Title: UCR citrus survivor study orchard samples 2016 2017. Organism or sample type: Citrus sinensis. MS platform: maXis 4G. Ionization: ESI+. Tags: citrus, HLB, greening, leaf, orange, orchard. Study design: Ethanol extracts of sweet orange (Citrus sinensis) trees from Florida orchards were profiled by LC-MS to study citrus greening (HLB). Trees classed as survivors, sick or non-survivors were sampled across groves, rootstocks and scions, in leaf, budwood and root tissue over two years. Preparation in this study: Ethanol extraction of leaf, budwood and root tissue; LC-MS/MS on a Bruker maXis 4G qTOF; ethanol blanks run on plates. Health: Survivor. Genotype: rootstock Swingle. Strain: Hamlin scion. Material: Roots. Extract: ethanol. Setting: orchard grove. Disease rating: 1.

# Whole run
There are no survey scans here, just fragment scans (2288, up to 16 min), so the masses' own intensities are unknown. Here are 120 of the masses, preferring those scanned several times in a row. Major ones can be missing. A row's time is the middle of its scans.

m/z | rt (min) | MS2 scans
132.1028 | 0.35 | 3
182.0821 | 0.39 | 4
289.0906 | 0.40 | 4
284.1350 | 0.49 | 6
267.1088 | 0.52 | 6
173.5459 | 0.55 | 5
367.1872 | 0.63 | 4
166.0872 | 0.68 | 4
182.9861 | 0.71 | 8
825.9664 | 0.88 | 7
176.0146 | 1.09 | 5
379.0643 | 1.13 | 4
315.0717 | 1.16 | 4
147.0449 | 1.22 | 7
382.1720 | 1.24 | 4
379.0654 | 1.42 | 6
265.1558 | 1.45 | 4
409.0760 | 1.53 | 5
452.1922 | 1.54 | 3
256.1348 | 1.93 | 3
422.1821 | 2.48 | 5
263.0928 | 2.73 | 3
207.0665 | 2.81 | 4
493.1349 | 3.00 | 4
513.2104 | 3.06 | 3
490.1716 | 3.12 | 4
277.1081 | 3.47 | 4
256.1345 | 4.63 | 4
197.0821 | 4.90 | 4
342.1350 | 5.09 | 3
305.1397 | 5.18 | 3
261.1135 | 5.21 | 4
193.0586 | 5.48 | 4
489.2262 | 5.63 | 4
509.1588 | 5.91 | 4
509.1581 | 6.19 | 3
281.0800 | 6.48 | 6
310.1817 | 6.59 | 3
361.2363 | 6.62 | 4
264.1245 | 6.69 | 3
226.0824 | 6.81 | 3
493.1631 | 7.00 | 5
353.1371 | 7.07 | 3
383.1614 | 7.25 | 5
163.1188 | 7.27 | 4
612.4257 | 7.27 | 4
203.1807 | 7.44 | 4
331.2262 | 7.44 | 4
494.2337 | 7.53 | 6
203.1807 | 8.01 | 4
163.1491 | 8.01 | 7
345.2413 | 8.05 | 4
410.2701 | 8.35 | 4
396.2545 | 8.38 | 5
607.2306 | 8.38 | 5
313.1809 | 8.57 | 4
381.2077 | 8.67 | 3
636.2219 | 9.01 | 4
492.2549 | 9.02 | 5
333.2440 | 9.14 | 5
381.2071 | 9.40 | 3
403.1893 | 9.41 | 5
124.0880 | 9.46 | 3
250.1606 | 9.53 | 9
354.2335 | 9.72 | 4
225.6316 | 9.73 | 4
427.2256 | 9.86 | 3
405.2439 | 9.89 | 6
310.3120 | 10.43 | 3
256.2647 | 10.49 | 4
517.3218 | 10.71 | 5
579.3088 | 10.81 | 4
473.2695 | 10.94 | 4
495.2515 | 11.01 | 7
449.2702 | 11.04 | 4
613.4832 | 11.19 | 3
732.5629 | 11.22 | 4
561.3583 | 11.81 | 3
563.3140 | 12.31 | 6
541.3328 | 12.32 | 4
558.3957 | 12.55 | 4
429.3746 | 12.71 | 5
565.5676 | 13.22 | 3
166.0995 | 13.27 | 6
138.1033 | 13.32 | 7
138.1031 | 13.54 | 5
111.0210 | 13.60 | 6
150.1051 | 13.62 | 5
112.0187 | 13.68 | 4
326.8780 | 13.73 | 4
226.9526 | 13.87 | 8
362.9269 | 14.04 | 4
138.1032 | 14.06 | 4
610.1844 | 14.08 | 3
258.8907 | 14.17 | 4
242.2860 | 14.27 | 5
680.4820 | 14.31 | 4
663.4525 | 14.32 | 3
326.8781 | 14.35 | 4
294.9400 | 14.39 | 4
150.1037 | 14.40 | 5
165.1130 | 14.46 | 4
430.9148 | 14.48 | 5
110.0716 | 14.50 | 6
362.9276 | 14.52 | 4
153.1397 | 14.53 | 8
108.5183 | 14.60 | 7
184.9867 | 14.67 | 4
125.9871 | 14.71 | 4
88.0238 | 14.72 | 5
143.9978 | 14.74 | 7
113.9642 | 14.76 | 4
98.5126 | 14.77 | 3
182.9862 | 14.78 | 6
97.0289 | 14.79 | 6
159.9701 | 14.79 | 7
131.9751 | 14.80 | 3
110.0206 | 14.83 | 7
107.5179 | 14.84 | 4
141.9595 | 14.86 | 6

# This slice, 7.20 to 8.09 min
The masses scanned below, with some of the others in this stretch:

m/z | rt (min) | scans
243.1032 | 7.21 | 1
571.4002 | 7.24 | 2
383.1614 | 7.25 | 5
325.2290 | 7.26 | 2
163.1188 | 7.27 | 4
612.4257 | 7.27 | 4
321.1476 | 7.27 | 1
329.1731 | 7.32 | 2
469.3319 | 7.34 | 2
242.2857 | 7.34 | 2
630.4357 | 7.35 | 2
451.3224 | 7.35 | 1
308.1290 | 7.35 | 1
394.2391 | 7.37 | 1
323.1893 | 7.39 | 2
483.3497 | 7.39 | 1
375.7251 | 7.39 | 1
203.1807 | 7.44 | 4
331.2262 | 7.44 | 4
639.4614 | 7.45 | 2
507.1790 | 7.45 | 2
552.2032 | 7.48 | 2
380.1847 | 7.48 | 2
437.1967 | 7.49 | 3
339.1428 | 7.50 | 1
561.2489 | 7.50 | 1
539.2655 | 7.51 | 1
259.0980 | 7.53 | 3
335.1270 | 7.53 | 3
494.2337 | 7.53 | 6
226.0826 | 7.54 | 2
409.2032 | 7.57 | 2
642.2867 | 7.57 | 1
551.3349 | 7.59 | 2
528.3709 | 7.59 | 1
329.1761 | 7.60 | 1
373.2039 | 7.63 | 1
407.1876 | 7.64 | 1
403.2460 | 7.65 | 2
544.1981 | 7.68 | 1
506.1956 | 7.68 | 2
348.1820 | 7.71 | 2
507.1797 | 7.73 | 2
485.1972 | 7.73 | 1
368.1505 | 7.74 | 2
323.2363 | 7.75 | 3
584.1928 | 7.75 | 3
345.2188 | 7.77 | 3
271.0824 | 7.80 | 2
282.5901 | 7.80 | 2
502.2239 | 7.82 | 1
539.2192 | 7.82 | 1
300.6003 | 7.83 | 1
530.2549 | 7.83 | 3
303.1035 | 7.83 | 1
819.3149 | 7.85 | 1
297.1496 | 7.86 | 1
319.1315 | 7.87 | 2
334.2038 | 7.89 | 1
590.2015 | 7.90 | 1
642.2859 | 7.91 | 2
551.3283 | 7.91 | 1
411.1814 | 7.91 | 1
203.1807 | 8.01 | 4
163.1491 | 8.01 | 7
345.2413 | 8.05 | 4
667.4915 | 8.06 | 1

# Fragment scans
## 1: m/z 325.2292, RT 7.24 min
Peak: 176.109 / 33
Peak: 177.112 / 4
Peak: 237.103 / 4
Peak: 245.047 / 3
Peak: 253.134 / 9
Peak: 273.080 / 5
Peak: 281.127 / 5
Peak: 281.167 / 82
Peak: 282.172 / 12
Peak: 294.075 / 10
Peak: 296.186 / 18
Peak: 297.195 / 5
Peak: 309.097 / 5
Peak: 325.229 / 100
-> Best ion formula, uncertain: C21H29N2O+. This scan alone may not settle the call. Confidence 0.84.
Peaks: 253.134: C16H17N2O+ (C5H12 lost); 281.167: C18H21N2O+ (C3H8 lost); 297.195: C19H25N2O+ (C2H4 lost); 325.229: precursor

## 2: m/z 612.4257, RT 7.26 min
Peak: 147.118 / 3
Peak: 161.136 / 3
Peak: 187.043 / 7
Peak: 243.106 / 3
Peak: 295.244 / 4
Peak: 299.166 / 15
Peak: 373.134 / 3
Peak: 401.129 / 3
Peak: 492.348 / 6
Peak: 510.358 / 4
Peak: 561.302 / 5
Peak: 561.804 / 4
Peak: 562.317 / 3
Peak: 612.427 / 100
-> Best ion formula, uncertain: C37H58NO6+. Confidence 0.58.
Peaks: 147.118: C11H15+; 295.244: C22H31+; 299.166: C19H23O3+; 492.348: C32H46NO3+; 510.358: C32H48NO4+; 612.427: precursor

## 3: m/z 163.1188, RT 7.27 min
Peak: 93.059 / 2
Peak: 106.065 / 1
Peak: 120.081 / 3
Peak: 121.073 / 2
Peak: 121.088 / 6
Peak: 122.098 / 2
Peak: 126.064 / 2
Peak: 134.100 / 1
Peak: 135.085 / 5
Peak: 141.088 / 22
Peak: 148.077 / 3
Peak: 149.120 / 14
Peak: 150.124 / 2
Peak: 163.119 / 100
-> Unknown.

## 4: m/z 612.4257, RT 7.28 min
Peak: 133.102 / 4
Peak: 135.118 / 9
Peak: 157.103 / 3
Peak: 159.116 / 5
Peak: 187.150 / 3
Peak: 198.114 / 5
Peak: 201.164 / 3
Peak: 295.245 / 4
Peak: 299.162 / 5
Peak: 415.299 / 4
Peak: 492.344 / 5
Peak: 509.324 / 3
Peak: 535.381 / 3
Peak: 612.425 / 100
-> Best ion formula, uncertain: C37H58NO6+. Confidence 0.59.
Peaks: 133.102: C10H13+; 135.118: C10H15+; 159.116: C12H15+; 198.114: C10H16NO3+; 201.164: C15H21+; 299.162: C19H23O3+; 492.344: C32H46NO3+; 509.324: C32H45O5+; 535.381: C35H51O4+ (C2H7NO2 lost); 612.425: precursor

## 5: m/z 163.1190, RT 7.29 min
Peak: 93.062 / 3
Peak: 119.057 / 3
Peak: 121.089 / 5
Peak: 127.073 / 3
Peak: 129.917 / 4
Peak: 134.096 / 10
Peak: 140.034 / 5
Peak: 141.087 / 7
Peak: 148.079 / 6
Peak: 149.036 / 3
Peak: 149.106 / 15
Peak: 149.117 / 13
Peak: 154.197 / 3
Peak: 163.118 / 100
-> Small ions: 149.117 C7H17O3+.

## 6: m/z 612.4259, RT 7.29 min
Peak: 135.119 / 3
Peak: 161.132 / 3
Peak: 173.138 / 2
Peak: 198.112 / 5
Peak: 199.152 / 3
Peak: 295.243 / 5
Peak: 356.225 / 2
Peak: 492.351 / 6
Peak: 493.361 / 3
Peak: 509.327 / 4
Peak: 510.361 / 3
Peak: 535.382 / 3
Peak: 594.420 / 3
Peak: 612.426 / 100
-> Best ion formula, uncertain: C37H58NO6+. This scan alone may not settle the call. Confidence 0.80.
Peaks: 161.132: C12H17+; 198.112: C10H16NO3+; 295.243: C22H31+; 509.327: C32H45O5+; 510.361: C32H48NO4+; 535.382: C35H51O4+ (C2H7NO2 lost); 594.420: C37H56NO5+ (H2O lost); 612.426: precursor

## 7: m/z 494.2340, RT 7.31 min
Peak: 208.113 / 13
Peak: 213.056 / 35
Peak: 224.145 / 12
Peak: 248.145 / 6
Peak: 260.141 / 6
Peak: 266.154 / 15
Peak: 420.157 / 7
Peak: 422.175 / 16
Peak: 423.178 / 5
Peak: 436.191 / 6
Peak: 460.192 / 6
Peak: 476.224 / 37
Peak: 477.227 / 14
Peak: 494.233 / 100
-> Best ion formula, uncertain: C32H32NO4+. Confidence 0.65.
Peaks: 208.113: C15H14N+; 213.056: C13H9O3+; 224.145: C16H18N+; 248.145: C18H18N+; 260.141: C19H18N+; 266.154: C18H20NO+; 420.157: C28H22NO3+ (C4H10O lost); 422.175: C28H24NO3+ (C4H8O lost); 436.191: C29H26NO3+ (C3H6O lost); 460.192: C31H26NO3+; 476.224: C32H30NO3+ (H2O lost); 494.233: precursor

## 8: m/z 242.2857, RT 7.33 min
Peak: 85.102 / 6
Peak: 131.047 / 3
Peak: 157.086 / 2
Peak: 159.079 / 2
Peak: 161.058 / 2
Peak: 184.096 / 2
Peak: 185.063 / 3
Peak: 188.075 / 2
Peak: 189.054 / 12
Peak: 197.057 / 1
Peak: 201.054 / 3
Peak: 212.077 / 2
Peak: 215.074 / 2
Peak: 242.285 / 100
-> Composition C16H36N+; not identified further. This scan alone may not settle the call.

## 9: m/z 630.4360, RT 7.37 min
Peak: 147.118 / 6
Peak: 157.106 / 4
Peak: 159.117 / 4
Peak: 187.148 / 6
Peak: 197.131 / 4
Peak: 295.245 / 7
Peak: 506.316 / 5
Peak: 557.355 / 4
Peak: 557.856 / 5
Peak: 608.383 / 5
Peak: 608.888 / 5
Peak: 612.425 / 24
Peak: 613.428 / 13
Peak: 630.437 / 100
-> Best ion formula, uncertain: C37H60NO7+. Another ion of the same compound would help confirm this. Confidence 0.57.
Peaks: 147.118: C11H15+; 159.117: C12H15+; 187.148: C14H19+; 197.131: C15H17+; 612.425: C37H58NO6+ (H2O lost); 630.437: precursor

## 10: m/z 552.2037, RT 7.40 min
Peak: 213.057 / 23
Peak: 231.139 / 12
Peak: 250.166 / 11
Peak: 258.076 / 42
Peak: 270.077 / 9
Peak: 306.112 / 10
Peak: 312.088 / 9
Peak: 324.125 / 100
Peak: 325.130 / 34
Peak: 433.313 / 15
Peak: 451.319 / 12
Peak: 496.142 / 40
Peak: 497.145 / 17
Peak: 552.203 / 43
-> Mass differences fit C4H8 to 496.142. Formula candidates: C33H30NO7+ 0.14.

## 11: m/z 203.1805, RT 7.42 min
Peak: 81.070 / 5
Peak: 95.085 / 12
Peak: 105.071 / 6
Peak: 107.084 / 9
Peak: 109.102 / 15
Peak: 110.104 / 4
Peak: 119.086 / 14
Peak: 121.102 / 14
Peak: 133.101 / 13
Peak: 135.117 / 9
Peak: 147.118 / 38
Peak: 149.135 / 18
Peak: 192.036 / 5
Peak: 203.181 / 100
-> Composition C15H23+; not identified further. Confidence 1.00.
Peaks: 81.070: C6H9+; 95.085: C7H11+; 105.071: C8H9+ (C7H14 lost); 107.084: C8H11+ (C7H12 lost); 109.102: C8H13+ (C7H10 lost); 119.086: C9H11+ (C6H12 lost); 121.102: C9H13+ (C6H10 lost); 133.101: C10H13+ (C5H10 lost); 135.117: C10H15+ (C5H8 lost); 147.118: C11H15+ (C4H8 lost); 203.181: precursor

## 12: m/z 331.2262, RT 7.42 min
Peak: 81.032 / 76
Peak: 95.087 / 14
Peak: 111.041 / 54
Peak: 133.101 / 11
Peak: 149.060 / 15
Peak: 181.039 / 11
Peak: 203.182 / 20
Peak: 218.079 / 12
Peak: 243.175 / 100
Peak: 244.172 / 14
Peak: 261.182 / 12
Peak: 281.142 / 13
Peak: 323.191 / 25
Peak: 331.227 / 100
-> Best ion formula, uncertain: C21H31O3+. Confidence 0.64.
Peaks: 81.032: C5H5O+; 95.087: C7H11+; 133.101: C10H13+; 149.060: C9H9O2+; 243.175: C17H23O+ (C4H8O2 lost); 261.182: C17H25O2+ (C4H6O lost); 331.227: precursor

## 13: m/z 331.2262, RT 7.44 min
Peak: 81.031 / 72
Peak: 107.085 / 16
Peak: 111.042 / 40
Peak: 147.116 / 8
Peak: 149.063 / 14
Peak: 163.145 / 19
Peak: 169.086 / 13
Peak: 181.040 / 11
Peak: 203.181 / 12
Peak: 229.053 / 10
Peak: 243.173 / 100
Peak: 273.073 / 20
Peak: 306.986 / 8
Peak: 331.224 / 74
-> Best ion formula, uncertain: C21H31O3+. Confidence 0.61.
Structure candidates for C21H30O3 [M+H]+, most likely first: C=C1OC2CC(C)C(O)(CCc3ccoc3)C3(C)CCCC1(C)C23, p=4%; CC1CC2CC(=O)C3(C)CCCC(C)(C23)C1(O)CCc1ccoc1, p=4%; COC(=O)C1C=CC2C(C)(C)CCCC2(C)C1CCc1ccoc1, p=3%; not listed, p=89%
Peaks: 107.085: C8H11+; 111.042: C6H7O2+; 147.116: C11H15+; 169.086: C9H13O3+; 243.173: C17H23O+ (C4H8O2 lost); 331.224: precursor

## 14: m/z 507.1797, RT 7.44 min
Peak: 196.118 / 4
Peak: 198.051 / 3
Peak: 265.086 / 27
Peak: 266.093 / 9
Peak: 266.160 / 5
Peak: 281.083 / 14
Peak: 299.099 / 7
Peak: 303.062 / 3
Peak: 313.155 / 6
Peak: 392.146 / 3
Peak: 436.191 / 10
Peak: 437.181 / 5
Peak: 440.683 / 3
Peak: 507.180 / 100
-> Best ion formula, uncertain: C30H28NaO6+. Another ion of the same compound would help confirm this.

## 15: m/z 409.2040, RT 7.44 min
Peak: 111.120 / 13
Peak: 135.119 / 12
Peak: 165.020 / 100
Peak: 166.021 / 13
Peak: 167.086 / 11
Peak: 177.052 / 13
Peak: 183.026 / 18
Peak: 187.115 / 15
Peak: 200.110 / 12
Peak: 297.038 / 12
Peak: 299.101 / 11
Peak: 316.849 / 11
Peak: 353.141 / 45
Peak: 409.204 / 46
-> Composition C25H29O5+; not identified further. This scan alone may not settle the call.

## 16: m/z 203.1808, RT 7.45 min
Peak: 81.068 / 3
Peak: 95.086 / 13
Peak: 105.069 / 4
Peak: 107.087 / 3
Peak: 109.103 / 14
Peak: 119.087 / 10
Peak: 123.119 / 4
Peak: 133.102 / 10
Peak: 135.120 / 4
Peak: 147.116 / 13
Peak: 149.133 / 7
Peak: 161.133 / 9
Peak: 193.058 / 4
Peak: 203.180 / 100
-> Composition C15H23+; not identified further. This scan alone may not settle the call.

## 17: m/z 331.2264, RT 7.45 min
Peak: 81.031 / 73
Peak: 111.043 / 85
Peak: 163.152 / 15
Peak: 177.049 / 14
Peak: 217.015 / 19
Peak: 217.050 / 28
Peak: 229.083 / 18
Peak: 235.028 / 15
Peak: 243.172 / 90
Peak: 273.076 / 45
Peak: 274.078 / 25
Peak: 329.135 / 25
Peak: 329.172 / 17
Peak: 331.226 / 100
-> Best ion formula, uncertain: C19H32NaO3+. This scan alone may not settle the call.

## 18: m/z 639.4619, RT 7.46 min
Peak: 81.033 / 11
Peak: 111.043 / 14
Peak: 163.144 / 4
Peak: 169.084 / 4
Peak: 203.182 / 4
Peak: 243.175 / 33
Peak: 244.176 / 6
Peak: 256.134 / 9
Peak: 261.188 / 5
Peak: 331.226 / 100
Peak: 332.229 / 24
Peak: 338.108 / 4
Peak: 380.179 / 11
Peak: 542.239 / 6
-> Best ion formula, uncertain: C38H64NaO6+. Confidence 0.51.
Peaks: 81.033: C5H5O+; 111.043: C6H7O2+; 243.175: C17H23O+

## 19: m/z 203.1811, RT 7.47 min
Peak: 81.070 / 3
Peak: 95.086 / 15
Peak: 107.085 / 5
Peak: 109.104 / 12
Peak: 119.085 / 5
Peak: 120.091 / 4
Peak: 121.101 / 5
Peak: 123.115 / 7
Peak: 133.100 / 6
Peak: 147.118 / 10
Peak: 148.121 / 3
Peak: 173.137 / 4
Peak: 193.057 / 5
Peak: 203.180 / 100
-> Composition C15H23+; not identified further.

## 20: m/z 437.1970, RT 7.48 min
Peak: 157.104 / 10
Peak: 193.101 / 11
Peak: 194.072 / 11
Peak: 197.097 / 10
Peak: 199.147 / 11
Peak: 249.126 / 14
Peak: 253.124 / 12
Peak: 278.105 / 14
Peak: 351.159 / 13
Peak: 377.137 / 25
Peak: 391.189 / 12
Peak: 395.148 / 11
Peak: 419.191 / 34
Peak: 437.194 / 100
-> Mass differences fit C3H6 to 395.148, CH2O2 to 391.189.

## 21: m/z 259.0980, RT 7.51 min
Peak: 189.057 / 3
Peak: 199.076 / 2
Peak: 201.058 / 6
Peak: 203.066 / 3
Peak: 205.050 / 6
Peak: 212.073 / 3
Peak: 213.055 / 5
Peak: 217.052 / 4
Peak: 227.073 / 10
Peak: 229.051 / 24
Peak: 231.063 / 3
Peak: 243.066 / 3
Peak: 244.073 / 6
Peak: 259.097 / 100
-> Ion C15H15O4+, likely [M+H]+ of C15H14O4; structure open. This scan alone may not settle the call. Confidence 0.86.
Structure candidates for C15H14O4 [M+H]+, most likely first: 5-Methoxyseselin, COc1cc2c(c3oc(=O)ccc13)C=CC(C)(C)O2, p=14%; Xanthoxyletin, COc1c2c(cc3oc(=O)ccc13)OC(C)(C)C=C2, p=7%; Alloxanthoxyletin, COc1cc2oc(=O)ccc2c2c1C=CC(C)(C)O2, p=5%; not listed, p=74%
Peaks: 199.076: C13H11O2+ (C2H4O2 lost); 205.050: C11H9O4+ (C4H6 lost); 213.055: C13H9O3+ (C2H6O lost); 229.051: C13H9O4+ (C2H6 lost); 243.066: C14H11O4+ (CH4 lost); 259.097: precursor

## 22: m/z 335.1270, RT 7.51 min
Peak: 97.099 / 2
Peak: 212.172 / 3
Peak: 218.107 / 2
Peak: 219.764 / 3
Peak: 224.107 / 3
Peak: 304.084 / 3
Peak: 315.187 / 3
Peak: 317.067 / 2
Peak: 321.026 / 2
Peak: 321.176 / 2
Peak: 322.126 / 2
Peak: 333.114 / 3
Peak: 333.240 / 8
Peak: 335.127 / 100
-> Composition C19H20NaO4+; not identified further. Another ion of the same compound would help confirm this.

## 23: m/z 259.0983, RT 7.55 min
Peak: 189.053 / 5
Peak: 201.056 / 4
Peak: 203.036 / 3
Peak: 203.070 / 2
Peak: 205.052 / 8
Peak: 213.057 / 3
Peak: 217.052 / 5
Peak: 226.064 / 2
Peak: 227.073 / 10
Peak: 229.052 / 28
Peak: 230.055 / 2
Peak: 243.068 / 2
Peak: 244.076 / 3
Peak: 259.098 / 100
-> Composition C15H15O4+; not identified further. This scan alone may not settle the call.

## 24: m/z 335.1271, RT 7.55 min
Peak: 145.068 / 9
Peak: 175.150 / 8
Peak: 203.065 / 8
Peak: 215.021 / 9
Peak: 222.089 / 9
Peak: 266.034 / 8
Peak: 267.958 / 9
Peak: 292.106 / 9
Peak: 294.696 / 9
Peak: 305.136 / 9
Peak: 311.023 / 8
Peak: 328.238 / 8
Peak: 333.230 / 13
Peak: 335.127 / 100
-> Best ion formula, uncertain: C19H20NaO4+. Another ion of the same compound would help confirm this.

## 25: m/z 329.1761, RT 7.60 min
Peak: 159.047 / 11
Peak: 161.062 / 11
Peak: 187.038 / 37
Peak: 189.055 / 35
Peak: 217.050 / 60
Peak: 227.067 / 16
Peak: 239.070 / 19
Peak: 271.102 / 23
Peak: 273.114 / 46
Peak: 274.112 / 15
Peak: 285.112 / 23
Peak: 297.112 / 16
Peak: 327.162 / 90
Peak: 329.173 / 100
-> Best ion formula, uncertain: C20H25O4+. This scan alone may not settle the call.

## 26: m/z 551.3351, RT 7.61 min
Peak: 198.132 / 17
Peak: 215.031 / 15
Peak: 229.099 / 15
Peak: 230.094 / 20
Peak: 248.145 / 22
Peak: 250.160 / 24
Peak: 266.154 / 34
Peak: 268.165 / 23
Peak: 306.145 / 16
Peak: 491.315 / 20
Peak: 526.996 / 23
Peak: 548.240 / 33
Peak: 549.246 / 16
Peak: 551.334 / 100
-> Best ion formula, uncertain: C32H48NaO6+. This scan alone may not settle the call.

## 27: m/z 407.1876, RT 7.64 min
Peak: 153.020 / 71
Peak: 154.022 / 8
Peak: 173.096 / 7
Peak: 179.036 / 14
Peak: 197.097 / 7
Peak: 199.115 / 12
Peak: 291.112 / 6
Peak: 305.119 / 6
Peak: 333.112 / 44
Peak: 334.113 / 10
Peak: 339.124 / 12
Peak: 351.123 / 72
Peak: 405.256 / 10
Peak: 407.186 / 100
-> [M+H]+ of C25H26O5; a weak lead is Sigmoidin E, CC(C)=CCc1cc(C2CC(=O)c3c(O)cc(O)cc3O2)cc2c1OC(C)(C)C=C2 or something close to it. Confidence 0.50.
Structure candidates for C25H26O5 [M+H]+, most likely first: Sigmoidin E, CC(C)=CCc1cc(C2CC(=O)c3c(O)cc(O)cc3O2)cc2c1OC(C)(C)C=C2, p=31%; not listed, p=69%
Peaks: 173.096: C12H13O+; 197.097: C14H13O+; 305.119: C20H17O3+; 333.112: C21H17O4+ (C4H10O lost); 339.124: C20H19O5+ (C5H8 lost); 351.123: C21H19O5+ (C4H8 lost); 407.186: precursor

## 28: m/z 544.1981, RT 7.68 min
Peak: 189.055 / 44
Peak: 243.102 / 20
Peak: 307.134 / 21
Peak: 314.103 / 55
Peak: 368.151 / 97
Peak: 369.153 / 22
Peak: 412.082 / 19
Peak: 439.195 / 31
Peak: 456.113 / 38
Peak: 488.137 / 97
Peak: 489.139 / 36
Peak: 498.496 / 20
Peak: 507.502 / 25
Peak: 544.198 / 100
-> Best ion formula, uncertain: C31H30NO8+. Confidence 0.58.
Peaks: 189.055: C11H9O3+; 243.102: C15H15O3+; 307.134: C20H19O3+; 314.103: C17H16NO5+; 368.151: C21H22NO5+; 412.082: C24H14NO6+; 488.137: C27H22NO8+ (C4H8 lost); 544.198: precursor

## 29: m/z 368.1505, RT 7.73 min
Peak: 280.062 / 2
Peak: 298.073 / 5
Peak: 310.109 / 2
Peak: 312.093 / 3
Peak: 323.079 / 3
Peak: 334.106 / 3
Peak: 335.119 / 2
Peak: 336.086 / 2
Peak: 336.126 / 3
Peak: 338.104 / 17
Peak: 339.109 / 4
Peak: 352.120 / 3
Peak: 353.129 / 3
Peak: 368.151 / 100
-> Ion C21H22NO5+, likely [M+H]+ of C21H21NO5; structure open. Confidence 0.96.
Peaks: 280.062: C16H10NO4+ (C5H12O lost); 298.073: C16H12NO5+ (C5H10 lost); 310.109: C18H16NO4+ (C3H6O lost); 334.106: C20H16NO4+; 338.104: C19H16NO5+ (C2H6 lost); 352.120: C20H18NO5+ (CH4 lost); 368.151: precursor

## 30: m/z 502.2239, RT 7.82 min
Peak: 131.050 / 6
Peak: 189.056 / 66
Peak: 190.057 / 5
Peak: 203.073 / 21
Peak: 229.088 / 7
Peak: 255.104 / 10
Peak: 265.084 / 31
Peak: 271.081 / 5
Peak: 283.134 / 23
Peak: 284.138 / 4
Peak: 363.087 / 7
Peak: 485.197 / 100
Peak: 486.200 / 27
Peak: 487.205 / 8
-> Composition C30H32NO6+; not identified further. Confidence 1.00. Likely class: Coumarins and derivatives.
Peaks: 131.050: C9H7O+; 265.084: C17H13O3+; 283.134: C18H19O3+; 363.087: C21H15O6+; 485.197: C30H29O6+ (NH3 lost)

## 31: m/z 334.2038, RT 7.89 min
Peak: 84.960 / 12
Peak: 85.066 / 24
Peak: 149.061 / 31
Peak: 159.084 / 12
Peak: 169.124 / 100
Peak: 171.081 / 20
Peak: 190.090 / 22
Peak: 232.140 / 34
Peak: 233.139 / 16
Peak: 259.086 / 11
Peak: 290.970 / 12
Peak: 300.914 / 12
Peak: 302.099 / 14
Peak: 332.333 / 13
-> Best ion formula, uncertain: C19H28NO4+. This scan alone may not settle the call. Much of the strong signal is not assigned to this ion.

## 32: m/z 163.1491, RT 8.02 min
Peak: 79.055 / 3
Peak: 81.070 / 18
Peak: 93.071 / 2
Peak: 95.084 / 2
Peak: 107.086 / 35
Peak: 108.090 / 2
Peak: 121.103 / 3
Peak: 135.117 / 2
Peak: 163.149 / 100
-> Composition C12H19+; not identified further. Confidence 1.00.
Peaks: 79.055: C6H7+ (C6H12 lost); 81.070: C6H9+ (C6H10 lost); 93.071: C7H9+ (C5H10 lost); 95.084: C7H11+ (C5H8 lost); 107.086: C8H11+ (C4H8 lost); 135.117: C10H15+ (C2H4 lost); 163.149: precursor

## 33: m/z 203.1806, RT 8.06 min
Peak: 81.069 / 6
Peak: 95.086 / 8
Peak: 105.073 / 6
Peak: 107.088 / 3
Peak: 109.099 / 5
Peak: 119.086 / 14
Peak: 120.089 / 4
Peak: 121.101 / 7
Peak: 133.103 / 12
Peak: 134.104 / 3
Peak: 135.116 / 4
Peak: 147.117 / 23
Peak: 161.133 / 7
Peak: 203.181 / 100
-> Composition C15H23+; not identified further. Confidence 1.00.
Peaks: 81.069: C6H9+; 95.086: C7H11+; 119.086: C9H11+ (C6H12 lost); 121.101: C9H13+ (C6H10 lost); 135.116: C10H15+ (C5H8 lost); 147.117: C11H15+ (C4H8 lost); 161.133: C12H17+ (C3H6 lost); 203.181: precursor

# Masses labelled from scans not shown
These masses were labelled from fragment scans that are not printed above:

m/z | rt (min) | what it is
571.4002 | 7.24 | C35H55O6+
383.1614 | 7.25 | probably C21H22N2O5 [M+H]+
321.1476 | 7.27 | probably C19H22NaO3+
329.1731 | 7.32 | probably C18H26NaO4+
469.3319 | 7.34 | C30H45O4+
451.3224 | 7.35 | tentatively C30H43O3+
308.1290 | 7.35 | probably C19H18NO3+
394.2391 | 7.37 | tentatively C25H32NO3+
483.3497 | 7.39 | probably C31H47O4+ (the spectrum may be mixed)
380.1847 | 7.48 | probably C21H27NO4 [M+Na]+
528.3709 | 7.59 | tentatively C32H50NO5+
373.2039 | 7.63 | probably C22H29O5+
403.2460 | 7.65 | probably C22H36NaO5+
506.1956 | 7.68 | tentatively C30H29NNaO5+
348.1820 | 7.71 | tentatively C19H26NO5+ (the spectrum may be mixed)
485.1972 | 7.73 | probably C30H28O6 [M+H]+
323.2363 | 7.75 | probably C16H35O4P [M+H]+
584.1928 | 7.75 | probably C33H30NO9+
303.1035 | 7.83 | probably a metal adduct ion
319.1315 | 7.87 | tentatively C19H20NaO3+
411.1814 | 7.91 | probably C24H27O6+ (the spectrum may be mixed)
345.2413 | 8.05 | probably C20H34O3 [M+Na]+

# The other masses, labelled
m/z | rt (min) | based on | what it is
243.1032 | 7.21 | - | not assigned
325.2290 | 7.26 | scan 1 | tentatively C21H29N2O+
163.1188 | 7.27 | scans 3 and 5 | not assigned
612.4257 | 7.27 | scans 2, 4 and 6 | tentatively C37H58NO6+
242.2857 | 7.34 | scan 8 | probably C16H36N+
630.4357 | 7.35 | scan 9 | tentatively C37H60NO7+
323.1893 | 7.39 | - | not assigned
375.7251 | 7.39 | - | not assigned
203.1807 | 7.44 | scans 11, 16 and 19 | C15H23+
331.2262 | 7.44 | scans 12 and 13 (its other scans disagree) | tentatively C21H31O3+
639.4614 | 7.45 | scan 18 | tentatively C38H64NaO6+
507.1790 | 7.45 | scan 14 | tentatively C30H28NaO6+
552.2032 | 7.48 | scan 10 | not assigned
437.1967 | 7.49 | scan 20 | not assigned
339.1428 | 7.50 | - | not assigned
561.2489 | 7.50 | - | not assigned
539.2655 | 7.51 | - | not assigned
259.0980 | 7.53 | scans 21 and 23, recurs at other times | probably C15H14O4 [M+H]+ (perhaps background, or a peak's tail)
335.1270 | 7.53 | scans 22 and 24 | probably C19H20NaO4+
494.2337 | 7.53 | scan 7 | tentatively C32H32NO4+
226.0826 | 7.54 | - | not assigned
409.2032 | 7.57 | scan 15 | probably C25H29O5+
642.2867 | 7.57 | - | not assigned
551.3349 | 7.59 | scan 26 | tentatively C32H48NaO6+
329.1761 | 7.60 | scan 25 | tentatively C20H25O4+
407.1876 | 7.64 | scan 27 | tentatively Sigmoidin E or an isomer, C25H26O5 [M+H]+
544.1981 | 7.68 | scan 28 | tentatively C31H30NO8+
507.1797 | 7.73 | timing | probably [M+Na]+ of the molecule that gives 485.1972 (C30H28O6)
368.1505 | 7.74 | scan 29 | probably C21H21NO5 [M+H]+
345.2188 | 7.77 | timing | probably [M+Na]+ of the molecule that gives 323.2363 (C16H35O4P)
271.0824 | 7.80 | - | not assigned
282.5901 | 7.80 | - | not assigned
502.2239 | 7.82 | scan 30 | C30H32NO6+
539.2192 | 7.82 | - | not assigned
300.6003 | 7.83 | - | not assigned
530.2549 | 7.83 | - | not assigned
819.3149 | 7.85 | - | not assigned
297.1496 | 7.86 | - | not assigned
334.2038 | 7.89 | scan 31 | tentatively C19H28NO4+ (the spectrum may be mixed)
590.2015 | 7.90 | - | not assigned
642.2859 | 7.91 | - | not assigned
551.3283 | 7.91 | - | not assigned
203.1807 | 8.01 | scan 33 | C15H23+
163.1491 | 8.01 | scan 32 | C12H19+
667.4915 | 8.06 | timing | probably [2M+Na]+ of the molecule that gives 345.2413 (C20H34O3)

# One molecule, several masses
- At 7.73 min, 2 masses probably come from one molecule, C30H28O6: 485.1972 [M+H]+ and 507.1797 [M+Na]+.
- At 7.75 min, 2 masses probably come from one molecule, C16H35O4P: 323.2363 [M+H]+ and 345.2188 [M+Na]+.
- At 8.05 min, 2 masses probably come from one molecule, C20H34O3: 345.2413 [M+Na]+ and 667.4915 [2M+Na]+.